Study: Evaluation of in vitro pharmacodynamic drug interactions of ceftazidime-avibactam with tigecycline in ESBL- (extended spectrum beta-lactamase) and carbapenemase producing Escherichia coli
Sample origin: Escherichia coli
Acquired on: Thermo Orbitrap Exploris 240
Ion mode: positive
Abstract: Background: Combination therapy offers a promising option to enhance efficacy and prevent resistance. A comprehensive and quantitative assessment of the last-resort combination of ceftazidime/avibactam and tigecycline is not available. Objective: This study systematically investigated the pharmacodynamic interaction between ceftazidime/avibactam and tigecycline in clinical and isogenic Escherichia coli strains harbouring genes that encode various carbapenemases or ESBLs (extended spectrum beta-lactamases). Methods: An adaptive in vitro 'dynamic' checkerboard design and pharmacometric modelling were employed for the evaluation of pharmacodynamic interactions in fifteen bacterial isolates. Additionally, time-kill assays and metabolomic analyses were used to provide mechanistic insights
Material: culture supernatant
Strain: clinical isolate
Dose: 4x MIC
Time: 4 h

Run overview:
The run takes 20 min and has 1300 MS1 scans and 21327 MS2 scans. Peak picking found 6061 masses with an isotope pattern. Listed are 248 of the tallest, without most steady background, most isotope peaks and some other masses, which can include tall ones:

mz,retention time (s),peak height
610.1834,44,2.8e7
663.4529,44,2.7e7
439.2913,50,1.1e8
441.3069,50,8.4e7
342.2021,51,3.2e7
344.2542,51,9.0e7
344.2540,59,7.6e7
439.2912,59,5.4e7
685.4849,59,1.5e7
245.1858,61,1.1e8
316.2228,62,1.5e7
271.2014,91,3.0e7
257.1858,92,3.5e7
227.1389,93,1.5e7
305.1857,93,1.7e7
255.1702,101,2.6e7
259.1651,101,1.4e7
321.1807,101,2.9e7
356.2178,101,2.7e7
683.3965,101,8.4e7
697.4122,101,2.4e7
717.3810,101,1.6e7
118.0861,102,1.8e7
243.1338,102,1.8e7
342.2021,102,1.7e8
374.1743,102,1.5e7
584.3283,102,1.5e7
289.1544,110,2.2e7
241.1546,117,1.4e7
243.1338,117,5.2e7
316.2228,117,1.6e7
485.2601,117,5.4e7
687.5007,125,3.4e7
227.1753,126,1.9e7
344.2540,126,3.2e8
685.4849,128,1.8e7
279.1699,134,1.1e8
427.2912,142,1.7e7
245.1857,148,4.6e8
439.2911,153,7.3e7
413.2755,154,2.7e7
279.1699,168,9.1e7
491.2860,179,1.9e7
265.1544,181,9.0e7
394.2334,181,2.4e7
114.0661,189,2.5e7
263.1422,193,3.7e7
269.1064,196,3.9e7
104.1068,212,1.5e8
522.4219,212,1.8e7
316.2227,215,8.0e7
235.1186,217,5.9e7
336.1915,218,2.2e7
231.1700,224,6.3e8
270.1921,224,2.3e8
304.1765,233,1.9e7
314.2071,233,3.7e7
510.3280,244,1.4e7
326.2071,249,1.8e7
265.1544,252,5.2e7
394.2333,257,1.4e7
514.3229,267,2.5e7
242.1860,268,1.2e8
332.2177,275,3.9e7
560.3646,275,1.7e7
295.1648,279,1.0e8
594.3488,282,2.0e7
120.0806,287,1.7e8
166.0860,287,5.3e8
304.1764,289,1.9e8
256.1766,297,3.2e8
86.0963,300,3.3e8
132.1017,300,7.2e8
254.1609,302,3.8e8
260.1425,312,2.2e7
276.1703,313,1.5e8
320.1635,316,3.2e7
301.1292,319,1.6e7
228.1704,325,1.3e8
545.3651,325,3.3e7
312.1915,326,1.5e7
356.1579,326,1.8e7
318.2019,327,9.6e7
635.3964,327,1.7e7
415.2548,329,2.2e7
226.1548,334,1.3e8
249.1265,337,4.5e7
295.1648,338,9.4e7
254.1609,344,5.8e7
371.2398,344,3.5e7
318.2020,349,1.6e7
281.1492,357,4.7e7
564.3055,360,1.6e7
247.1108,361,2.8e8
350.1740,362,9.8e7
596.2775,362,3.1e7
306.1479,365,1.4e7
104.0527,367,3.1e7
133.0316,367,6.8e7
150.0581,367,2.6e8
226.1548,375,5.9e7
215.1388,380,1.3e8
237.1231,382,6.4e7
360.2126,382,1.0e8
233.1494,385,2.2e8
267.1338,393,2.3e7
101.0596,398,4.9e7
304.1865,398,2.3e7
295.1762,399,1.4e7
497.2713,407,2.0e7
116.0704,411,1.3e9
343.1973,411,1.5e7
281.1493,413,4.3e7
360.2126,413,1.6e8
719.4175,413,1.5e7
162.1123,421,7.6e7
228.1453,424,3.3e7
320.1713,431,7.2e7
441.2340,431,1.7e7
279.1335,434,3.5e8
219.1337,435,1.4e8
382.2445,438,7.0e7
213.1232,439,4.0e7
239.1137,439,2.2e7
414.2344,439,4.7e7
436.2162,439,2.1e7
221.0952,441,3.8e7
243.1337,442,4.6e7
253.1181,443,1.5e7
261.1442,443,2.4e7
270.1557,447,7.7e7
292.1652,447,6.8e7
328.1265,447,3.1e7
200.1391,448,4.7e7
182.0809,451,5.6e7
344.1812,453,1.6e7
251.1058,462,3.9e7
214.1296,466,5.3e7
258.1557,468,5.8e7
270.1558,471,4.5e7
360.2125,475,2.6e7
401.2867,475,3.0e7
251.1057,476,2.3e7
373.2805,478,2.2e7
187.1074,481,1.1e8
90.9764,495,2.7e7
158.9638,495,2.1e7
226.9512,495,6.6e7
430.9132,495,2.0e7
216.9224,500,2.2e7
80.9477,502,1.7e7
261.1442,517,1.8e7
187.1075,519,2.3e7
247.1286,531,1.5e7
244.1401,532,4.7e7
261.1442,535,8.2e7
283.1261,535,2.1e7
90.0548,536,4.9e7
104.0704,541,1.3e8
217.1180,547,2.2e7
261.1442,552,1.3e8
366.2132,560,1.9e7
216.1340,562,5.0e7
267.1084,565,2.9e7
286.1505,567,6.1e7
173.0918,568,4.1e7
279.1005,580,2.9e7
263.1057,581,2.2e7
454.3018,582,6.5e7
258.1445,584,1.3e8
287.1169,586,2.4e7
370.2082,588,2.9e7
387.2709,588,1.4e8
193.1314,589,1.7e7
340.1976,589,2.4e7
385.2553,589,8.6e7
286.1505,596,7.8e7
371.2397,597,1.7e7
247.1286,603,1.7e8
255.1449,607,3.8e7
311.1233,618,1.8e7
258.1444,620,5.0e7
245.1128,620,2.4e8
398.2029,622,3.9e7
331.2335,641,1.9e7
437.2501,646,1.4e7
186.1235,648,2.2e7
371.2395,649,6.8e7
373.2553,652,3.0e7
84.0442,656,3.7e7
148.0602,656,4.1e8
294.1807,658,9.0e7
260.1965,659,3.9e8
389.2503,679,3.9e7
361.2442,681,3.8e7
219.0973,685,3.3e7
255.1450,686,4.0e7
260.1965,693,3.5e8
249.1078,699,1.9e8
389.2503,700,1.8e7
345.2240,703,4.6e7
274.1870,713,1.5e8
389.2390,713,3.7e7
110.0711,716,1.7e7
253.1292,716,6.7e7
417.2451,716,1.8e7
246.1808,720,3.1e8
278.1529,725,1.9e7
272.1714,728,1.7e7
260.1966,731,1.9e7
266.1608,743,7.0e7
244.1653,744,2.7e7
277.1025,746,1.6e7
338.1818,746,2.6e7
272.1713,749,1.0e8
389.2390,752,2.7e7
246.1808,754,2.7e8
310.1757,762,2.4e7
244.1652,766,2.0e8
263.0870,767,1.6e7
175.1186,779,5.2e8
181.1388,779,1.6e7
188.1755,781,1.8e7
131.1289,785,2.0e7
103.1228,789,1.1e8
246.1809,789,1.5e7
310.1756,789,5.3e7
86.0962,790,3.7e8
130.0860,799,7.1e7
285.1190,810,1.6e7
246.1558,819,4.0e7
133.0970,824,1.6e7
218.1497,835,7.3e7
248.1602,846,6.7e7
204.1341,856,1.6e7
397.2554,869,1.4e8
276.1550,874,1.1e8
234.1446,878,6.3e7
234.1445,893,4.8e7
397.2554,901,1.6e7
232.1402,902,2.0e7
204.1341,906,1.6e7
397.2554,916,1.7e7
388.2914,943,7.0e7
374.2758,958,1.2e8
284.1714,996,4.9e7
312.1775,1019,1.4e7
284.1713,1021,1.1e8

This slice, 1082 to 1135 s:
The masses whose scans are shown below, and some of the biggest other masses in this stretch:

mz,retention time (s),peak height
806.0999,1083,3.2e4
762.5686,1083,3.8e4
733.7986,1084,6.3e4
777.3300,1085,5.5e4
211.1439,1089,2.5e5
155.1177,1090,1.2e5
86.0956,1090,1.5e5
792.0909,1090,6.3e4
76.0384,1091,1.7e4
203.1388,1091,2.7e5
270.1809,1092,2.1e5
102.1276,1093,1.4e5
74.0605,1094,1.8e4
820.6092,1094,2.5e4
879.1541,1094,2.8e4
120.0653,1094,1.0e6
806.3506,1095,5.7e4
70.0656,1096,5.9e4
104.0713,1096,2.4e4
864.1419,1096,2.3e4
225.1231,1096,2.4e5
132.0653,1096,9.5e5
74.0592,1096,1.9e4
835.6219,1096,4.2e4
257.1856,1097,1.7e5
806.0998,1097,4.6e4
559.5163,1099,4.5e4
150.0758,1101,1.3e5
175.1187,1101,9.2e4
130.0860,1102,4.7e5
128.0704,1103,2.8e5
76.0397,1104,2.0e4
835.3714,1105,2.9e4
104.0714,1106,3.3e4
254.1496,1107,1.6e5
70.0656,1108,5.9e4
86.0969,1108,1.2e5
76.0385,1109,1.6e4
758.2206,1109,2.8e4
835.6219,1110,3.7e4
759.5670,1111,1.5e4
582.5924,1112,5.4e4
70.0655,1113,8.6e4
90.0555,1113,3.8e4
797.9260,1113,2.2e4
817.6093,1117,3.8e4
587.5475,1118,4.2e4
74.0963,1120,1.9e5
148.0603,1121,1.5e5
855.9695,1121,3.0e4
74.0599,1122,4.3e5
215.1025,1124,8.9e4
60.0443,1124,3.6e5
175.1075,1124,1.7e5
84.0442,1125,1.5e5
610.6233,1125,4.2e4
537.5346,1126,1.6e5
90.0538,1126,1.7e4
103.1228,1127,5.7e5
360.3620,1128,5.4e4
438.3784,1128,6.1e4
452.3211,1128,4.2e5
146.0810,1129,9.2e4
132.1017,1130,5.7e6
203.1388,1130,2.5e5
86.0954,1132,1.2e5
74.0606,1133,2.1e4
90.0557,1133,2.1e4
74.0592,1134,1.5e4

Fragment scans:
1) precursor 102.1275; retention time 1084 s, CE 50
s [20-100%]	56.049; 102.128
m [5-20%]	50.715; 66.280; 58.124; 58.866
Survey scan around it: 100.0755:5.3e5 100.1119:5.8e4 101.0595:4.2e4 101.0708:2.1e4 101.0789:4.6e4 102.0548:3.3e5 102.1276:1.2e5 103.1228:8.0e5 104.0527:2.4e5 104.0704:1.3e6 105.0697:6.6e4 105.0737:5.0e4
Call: Composition C6H16N+; not identified further. A better scan would help confirm this. The spectrum may be mixed.

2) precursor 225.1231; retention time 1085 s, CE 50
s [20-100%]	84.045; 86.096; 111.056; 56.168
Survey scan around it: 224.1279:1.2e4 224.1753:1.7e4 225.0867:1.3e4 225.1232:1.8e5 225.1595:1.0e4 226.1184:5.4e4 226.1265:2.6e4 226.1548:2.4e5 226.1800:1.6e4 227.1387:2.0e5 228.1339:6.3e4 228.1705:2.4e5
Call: Composition C11H17N2O3+; not identified further. Confidence 0.99.
Fragment ions: 84.045 = C4H6NO+; 86.096 = C5H12N+; 111.056 = C5H7N2O+

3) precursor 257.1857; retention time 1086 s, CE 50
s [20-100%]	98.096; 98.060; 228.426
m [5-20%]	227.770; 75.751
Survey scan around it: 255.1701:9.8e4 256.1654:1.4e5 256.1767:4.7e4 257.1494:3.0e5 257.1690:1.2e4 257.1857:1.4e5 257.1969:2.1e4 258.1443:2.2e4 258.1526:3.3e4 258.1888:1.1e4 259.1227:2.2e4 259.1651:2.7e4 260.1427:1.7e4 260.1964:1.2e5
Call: Composition C13H25N2O3+; not identified further. Confidence 0.93. The spectrum may be mixed.
Fragment ions: 98.060 = C5H8NO+; 98.096 = C6H12N+

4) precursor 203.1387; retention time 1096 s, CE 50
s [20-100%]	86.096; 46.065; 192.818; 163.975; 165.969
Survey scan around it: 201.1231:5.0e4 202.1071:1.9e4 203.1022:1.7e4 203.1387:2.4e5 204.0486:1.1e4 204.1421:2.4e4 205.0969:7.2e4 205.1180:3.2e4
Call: Tentative composition C9H19N2O3+. Much of the strong signal is not assigned to this ion.

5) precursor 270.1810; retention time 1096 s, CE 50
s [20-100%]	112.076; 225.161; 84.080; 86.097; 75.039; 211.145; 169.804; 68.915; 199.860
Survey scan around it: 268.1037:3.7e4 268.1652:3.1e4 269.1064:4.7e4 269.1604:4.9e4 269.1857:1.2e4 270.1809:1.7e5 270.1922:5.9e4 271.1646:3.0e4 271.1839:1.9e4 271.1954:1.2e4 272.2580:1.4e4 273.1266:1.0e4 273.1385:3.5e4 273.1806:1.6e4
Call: Composition C13H24N3O3+; not identified further. A better scan would help confirm this.

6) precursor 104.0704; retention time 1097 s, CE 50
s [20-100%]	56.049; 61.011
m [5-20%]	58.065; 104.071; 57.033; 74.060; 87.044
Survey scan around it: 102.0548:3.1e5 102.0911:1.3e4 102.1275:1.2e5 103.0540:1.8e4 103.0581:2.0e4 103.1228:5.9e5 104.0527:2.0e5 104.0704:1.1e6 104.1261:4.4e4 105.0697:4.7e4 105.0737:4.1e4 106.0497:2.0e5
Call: Ion C4H10NO2+, likely [M+H]+ of C4H9NO2; structure open. Confidence 0.86.
Fragment ions: 56.049 = C3H6N+ (loss of CH4O2); 57.033 = C3H5O+ (loss of CH5NO); 58.065 = C3H8N+ (loss of CH2O2); 74.060 = C3H8NO+ (loss of CH2O); 87.044 = C4H7O2+ (loss of NH3); 104.071 = precursor
Ranked candidates for C4H9NO2 [M+H]+: (3-aminooxetan-3-yl)methanol, NC1(CO)COC1: 11%; something else: 89%

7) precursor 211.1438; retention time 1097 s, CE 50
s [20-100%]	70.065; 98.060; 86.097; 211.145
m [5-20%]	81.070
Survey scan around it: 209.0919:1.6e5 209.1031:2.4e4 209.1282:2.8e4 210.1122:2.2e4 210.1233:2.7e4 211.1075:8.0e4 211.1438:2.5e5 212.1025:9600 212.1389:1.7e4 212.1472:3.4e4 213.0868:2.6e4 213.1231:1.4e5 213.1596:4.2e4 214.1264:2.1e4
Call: Ion C11H19N2O2+, likely [M+H]+ of C11H18N2O2; structure open. Confidence 0.88. Likely class: Carboxylic acids and derivatives.
Fragment ions: 70.065 = C4H8N+; 81.070 = C6H9+; 86.097 = C5H12N+; 98.060 = C5H8NO+; 211.145 = precursor
Ranked candidates for C11H18N2O2 [M+H]+: Cyclo(proline-leucine), CC(C)CC1NC(=O)C2CCCN2C1=O: 22%; something else: 78%

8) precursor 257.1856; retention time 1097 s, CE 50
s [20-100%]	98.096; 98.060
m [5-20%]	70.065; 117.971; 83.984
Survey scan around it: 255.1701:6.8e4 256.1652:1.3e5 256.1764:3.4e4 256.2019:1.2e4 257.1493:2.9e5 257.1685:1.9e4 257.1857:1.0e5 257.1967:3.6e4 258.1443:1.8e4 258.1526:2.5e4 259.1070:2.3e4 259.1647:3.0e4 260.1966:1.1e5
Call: Ion C13H25N2O3+, likely [M+H]+ of C13H24N2O3; structure open. Confidence 0.73. The spectrum may be mixed.
Fragment ions: 70.065 = C4H8N+; 98.060 = C5H8NO+; 98.096 = C6H12N+

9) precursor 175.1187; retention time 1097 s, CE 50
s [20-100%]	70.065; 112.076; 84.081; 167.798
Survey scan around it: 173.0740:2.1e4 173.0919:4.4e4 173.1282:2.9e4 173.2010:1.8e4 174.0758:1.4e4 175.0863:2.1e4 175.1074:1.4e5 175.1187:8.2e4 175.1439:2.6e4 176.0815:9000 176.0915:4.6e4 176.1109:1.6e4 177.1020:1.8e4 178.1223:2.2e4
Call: Ion C6H15N4O2+, likely [M+H]+ of C6H14N4O2; structure open. Confidence 0.85. The spectrum may be mixed.
Fragment ions: 70.065 = C4H8N+; 84.081 = C5H10N+ (loss of CH5N3O2)
Ranked candidates for C6H14N4O2 [M+H]+: Arginine, NC(N)=NCCCC(N)C(=O)O: 37%; something else: 63%

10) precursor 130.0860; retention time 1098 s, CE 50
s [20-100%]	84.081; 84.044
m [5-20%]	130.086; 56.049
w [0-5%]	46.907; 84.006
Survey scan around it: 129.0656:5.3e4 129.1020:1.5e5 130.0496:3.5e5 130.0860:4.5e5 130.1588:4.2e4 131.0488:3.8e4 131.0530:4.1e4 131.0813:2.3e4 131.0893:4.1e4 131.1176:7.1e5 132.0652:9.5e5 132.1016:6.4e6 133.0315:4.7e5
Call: Tentatively Pipecolic acid, O=C(O)C1CCCCN1 (C6H11NO2, [M+H]+). Confidence 0.70.
Fragment ions: 56.049 = C3H6N+ (loss of C3H6O2); 84.044 = C4H6NO+ (loss of C2H6O); 84.081 = C5H10N+ (loss of CH2O2); 130.086 = precursor
Ranked candidates for C6H11NO2 [M+H]+: Pipecolic acid, O=C(O)C1CCCCN1: 70%; something else: 30%

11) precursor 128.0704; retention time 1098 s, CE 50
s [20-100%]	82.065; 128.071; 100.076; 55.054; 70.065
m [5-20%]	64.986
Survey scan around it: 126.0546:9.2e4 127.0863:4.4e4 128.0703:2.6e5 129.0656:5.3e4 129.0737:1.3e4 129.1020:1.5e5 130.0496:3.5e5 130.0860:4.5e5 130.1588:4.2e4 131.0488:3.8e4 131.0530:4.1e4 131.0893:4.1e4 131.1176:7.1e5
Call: Ion C6H10NO2+, likely [M+H]+ of C6H9NO2; structure open. Confidence 0.80.
Fragment ions: 55.054 = C4H7+ (loss of C2H3NO2); 70.065 = C4H8N+ (loss of C2H2O2); 82.065 = C5H8N+ (loss of CH2O2); 100.076 = C5H10NO+ (loss of CO); 128.071 = precursor

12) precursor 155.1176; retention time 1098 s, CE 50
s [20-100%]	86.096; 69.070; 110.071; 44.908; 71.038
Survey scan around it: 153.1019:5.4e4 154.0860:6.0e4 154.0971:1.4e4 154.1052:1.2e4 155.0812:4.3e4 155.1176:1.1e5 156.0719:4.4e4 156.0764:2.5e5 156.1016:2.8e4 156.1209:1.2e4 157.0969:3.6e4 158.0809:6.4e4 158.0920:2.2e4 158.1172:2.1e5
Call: Composition C8H15N2O+; not identified further.

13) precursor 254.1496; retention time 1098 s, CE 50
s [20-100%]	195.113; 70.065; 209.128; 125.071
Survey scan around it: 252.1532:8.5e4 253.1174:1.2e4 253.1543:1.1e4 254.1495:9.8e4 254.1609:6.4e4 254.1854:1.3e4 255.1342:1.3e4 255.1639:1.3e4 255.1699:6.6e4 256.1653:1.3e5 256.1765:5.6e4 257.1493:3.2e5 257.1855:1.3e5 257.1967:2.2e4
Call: Tentative composition C12H20N3O3+. Confidence 0.70.
Fragment ions: 70.065 = C4H8N+; 125.071 = C6H9N2O+; 195.113 = C10H15N2O2+ (loss of C2H5NO); 209.128 = C11H17N2O2+ (loss of CH3NO)

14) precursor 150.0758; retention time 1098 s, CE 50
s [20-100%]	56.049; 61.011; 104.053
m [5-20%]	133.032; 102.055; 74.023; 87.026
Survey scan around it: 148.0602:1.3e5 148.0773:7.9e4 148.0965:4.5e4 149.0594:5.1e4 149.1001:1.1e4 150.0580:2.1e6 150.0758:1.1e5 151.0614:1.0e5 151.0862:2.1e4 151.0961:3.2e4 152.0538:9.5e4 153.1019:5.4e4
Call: Ion C5H12NO4+, likely [M+H]+ of C5H11NO4; structure open. Much of the strong signal is not assigned to this ion. The spectrum may be mixed.

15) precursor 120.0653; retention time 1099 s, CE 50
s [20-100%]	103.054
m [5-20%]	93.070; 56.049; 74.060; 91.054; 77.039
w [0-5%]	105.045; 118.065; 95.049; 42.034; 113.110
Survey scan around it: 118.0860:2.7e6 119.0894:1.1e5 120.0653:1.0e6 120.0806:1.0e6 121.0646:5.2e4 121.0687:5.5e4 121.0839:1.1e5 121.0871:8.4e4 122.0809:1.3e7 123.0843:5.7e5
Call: Composition C4H10NO3+; not identified further. The spectrum may be mixed.

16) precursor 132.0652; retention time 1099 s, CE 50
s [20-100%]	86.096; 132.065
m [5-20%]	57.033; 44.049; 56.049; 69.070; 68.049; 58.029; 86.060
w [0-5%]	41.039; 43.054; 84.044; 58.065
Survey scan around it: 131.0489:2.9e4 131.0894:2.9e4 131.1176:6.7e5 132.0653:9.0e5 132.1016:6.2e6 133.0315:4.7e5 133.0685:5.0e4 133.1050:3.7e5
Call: Composition C5H10NO3+; not identified further. Much of the strong signal is not assigned to this ion. The spectrum may be mixed.

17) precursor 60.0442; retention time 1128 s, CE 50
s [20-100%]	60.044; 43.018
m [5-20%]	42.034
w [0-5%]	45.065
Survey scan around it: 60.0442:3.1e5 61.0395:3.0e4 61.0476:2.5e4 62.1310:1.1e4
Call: Composition C2H6NO+; not identified further. May be an in-source fragment. Confidence 0.99.
Fragment ions: 42.034 = C2H4N+ (loss of H2O); 43.018 = C2H3O+ (loss of NH3); 60.044 = precursor

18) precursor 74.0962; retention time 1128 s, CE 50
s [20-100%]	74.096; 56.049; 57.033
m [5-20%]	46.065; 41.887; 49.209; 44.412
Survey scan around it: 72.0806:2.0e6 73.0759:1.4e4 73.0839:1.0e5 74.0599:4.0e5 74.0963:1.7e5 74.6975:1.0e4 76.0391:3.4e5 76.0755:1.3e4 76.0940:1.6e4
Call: Ion C4H12N+, likely [M+H]+ of C4H11N; structure open. The spectrum may be mixed.

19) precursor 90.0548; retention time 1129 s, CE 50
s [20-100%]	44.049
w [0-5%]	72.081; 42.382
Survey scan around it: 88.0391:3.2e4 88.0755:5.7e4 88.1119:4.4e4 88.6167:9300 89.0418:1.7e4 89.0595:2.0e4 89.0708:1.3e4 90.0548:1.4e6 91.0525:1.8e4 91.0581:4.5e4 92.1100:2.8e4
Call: Tentatively Alanine, CC(N)C(=O)O (C3H7NO2, [M+H]+). Confidence 0.51.
Fragment ions: 44.049 = C2H6N+ (loss of CH2O2)
Ranked candidates for C3H7NO2 [M+H]+: Alanine, CC(N)C(=O)O: 51%; Sarcosine, CNCC(=O)O: 13%; something else: 36%

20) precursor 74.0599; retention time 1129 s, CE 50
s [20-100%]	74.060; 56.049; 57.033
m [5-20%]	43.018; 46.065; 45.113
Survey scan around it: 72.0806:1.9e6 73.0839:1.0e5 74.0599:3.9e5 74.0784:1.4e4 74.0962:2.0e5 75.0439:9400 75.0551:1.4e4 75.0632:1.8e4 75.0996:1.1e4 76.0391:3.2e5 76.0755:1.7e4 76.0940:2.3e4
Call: Ion C3H8NO+, likely [M+H]+ of C3H7NO; structure open. Confidence 0.89.
Fragment ions: 43.018 = C2H3O+ (loss of CH5N); 46.065 = C2H8N+ (loss of CO); 56.049 = C3H6N+ (loss of H2O); 57.033 = C3H5O+ (loss of NH3); 74.060 = precursor
Ranked candidates for C3H7NO [M+H]+: Aminoacetone, CC(=O)CN: 39%; Propanamide, CCC(N)=O: 9%; 2-aminoprop-2-en-1-ol, C=C(N)CO: 3%; something else: 49%

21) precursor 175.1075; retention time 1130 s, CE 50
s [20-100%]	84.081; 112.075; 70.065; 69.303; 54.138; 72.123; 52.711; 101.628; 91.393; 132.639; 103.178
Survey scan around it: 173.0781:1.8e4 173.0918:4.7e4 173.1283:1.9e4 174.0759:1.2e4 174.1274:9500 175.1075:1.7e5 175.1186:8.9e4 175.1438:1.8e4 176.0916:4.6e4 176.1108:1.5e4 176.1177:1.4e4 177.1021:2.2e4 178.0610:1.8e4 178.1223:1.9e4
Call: Composition C7H15N2O3+; not identified further. Much of the strong signal is not assigned to this ion.

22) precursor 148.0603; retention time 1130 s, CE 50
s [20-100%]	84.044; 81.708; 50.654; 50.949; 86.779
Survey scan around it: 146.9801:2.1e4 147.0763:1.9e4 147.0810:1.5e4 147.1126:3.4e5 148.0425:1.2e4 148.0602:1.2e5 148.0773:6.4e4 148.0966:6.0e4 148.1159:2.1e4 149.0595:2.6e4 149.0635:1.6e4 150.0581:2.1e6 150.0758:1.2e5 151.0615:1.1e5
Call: Composition C5H10NO4+; not identified further. A better scan would help confirm this. Much of the strong signal is not assigned to this ion. The spectrum may be mixed.

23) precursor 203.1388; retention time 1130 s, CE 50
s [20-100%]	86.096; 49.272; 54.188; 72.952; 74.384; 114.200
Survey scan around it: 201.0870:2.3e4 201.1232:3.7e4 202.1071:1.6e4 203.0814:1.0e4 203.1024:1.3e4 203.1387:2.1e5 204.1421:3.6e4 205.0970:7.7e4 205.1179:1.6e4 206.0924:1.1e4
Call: Tentative composition C9H19N2O3+. A better scan would help confirm this. Much of the strong signal is not assigned to this ion.

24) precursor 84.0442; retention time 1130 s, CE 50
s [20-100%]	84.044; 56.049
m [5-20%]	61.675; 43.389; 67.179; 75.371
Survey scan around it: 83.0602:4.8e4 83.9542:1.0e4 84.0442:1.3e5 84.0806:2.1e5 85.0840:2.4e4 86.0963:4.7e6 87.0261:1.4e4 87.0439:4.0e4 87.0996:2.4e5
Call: Composition C4H6NO+; not identified further. A better scan would help confirm this. Confidence 0.98. The spectrum may be mixed.
Fragment ions: 56.049 = C3H6N+ (loss of CO); 84.044 = precursor

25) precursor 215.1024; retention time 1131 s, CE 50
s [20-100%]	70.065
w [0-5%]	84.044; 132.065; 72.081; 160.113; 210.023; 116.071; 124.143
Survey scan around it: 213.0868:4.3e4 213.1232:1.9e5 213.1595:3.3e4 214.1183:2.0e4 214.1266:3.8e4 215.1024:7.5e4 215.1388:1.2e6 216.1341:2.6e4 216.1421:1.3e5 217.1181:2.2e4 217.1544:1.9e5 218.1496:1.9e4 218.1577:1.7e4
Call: Ion C9H15N2O4+, likely [M+H]+ of C9H14N2O4; structure open. Confidence 0.88. The spectrum may be mixed.
Fragment ions: 70.065 = C4H8N+

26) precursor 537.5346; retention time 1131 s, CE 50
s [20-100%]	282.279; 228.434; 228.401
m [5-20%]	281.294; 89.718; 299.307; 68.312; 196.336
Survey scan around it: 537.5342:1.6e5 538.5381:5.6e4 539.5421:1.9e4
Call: Ion C34H69N2O2+, likely [M+H]+ of C34H68N2O2; structure open. Confidence 0.99. Likely class: Fatty Acyls.
Fragment ions: 281.294 = C18H37N2+; 282.279 = C18H36NO+
Ranked candidates for C34H68N2O2 [M+H]+: N-[2-(hexadecanoylamino)ethyl]hexadecanamide, CCCCCCCCCCCCCCCC(=O)NCCNC(=O)CCCCCCCCCCCCCCC: 56%; 2-hexyl-N-[2-(2-hexyldecanoylamino)ethyl]decanamide, CCCCCCCCC(CCCCCC)C(=O)NCCNC(=O)C(CCCCCC)CCCCCCCC: 4%; something else: 40%

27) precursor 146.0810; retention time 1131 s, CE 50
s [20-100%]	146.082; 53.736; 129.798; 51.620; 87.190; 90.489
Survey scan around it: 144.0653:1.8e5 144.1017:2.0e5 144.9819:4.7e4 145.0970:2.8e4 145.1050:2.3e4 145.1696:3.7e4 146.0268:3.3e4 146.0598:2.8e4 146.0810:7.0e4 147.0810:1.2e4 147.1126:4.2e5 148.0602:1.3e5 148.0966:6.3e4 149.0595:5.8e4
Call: Composition C6H12NO3+; not identified further. A better scan would help confirm this. Much of the strong signal is not assigned to this ion.

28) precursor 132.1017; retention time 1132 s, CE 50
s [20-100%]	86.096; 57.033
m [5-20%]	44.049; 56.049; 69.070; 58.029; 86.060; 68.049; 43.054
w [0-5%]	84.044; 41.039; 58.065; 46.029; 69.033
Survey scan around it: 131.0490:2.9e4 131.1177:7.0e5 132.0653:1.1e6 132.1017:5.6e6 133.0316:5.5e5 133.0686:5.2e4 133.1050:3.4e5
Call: Likely Leucine, CC(C)CC(N)C(=O)O or a close isomer (C6H13NO2, [M+H]+). Confidence 0.84.
Fragment ions: 43.054 = C3H7+ (loss of C3H7NO2); 44.049 = C2H6N+ (loss of C4H8O2); 56.049 = C3H6N+ (loss of C3H8O2); 57.033 = C3H5O+ (loss of C3H9NO); 58.029 = C2H4NO+ (loss of C4H10O); 68.049 = C4H6N+; 69.070 = C5H9+ (loss of CH5NO2); 84.044 = C4H6NO+; 86.060 = C4H8NO+ (loss of C2H6O); 86.096 = C5H12N+ (loss of CH2O2)

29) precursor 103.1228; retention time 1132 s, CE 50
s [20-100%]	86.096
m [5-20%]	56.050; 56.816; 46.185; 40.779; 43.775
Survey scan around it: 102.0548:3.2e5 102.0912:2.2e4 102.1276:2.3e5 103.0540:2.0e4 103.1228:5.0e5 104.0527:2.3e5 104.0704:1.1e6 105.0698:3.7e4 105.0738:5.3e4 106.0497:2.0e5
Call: Ion C5H15N2+, likely [M+H]+ of C5H14N2; structure open. Confidence 0.85.
Fragment ions: 56.050 = C3H6N+; 86.096 = C5H12N+ (loss of NH3)
Ranked candidates for C5H14N2 [M+H]+: Dimethylaminopropylamine, CN(C)CCCN: 23%; Cadaverine, NCCCCCN: 10%; something else: 67%

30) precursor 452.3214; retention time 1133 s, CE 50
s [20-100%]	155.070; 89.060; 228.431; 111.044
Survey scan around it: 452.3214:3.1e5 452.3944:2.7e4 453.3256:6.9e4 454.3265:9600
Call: Tentatively Bis[2-(2-butoxyethoxy)ethyl] hexandioate, CCCCOCCOCCOC(=O)CCCCC(=O)OCCOCCOCCCC or a related isomer (C22H42O8, [M+NH4]+). Confidence 0.64.
Fragment ions: 89.060 = C4H9O2+; 111.044 = C6H7O2+; 155.070 = C8H11O3+

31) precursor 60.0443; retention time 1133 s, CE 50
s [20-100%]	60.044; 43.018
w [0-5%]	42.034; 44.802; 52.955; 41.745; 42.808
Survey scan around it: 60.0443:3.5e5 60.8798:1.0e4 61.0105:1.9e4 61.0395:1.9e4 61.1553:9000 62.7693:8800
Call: Composition C2H6NO+; not identified further. Confidence 0.99.
Fragment ions: 42.034 = C2H4N+ (loss of H2O); 43.018 = C2H3O+ (loss of NH3); 60.044 = precursor

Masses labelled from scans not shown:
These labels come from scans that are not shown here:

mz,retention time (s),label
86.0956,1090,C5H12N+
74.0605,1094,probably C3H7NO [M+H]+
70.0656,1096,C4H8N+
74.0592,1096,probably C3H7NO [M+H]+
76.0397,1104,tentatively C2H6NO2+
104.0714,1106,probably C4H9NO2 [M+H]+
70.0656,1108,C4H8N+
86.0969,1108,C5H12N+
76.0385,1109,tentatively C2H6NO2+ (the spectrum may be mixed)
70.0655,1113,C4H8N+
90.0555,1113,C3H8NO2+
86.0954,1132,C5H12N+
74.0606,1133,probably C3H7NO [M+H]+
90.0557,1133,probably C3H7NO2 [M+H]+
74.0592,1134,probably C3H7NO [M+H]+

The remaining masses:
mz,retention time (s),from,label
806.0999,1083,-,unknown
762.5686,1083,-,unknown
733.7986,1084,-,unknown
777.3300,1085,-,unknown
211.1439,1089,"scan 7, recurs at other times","probably C11H18N2O2 [M+H]+ (perhaps background, or a peak's tail)"
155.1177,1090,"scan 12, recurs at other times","probably C8H15N2O+ (perhaps background, or a peak's tail)"
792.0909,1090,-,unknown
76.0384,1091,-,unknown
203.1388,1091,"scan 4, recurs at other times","tentatively C9H19N2O3+ (the spectrum may be mixed) (perhaps background, or a peak's tail)"
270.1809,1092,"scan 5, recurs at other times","probably C13H24N3O3+ (perhaps background, or a peak's tail)"
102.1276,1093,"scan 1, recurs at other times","probably C6H16N+ (the spectrum may be mixed) (perhaps background, or a peak's tail)"
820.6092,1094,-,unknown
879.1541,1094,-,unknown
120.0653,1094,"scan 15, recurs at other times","probably C4H10NO3+ (the spectrum may be mixed) (perhaps background, or a peak's tail)"
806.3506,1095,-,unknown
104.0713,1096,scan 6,probably C4H9NO2 [M+H]+
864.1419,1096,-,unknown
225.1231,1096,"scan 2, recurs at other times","C11H17N2O3+ (perhaps background, or a peak's tail)"
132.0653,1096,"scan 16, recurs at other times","probably C5H10NO3+ (the spectrum may be mixed) (perhaps background, or a peak's tail)"
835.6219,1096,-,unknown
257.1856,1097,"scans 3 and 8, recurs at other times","probably C13H24N2O3 [M+H]+ (the spectrum may be mixed) (perhaps background, or a peak's tail)"
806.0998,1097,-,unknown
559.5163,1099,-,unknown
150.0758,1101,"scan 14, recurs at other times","probably C5H11NO4 [M+H]+ (the spectrum may be mixed) (perhaps background, or a peak's tail)"
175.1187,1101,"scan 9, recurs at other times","probably C6H14N4O2 [M+H]+ (the spectrum may be mixed) (perhaps background, or a peak's tail)"
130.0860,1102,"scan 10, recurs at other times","tentatively Pipecolic acid, C6H11NO2 [M+H]+ (perhaps background, or a peak's tail)"
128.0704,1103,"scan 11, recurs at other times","probably C6H9NO2 [M+H]+ (perhaps background, or a peak's tail)"
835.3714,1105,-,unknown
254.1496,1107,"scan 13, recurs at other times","tentatively C12H20N3O3+ (perhaps background, or a peak's tail)"
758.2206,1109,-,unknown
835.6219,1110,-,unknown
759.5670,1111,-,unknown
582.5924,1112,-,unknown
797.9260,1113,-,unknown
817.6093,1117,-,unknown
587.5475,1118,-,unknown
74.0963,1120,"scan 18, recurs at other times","probably C4H11N [M+H]+ (the spectrum may be mixed) (perhaps background, or a peak's tail)"
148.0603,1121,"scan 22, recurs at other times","probably C5H10NO4+ (the spectrum may be mixed) (perhaps background, or a peak's tail)"
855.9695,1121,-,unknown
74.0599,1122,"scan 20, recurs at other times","probably C3H7NO [M+H]+ (perhaps background, or a peak's tail)"
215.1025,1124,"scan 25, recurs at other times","probably C9H14N2O4 [M+H]+ (the spectrum may be mixed) (perhaps background, or a peak's tail)"
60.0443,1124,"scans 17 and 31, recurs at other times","C2H6NO+ (perhaps background, or a peak's tail)"
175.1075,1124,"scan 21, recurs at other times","probably C7H15N2O3+ (the spectrum may be mixed) (perhaps background, or a peak's tail)"
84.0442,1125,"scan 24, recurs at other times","probably C4H6NO+ (the spectrum may be mixed) (perhaps background, or a peak's tail)"
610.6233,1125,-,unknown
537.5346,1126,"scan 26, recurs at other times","probably C34H68N2O2 [M+H]+ (perhaps background, or a peak's tail)"
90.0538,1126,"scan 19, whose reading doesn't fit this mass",unknown
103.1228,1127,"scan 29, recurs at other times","probably C5H14N2 [M+H]+ (perhaps background, or a peak's tail)"
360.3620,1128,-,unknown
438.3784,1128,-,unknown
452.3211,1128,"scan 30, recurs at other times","tentatively Bis[2-(2-butoxyethoxy)ethyl] hexandioate or an isomer, C22H42O8 [M+NH4]+, usually a lab contaminant (perhaps background, or a peak's tail)"
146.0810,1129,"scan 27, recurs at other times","probably C6H12NO3+ (the spectrum may be mixed) (perhaps background, or a peak's tail)"
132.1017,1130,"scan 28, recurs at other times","likely Leucine or an isomer, C6H13NO2 [M+H]+ (perhaps background, or a peak's tail)"
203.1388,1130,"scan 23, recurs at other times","tentatively C9H19N2O3+ (the spectrum may be mixed) (perhaps background, or a peak's tail)"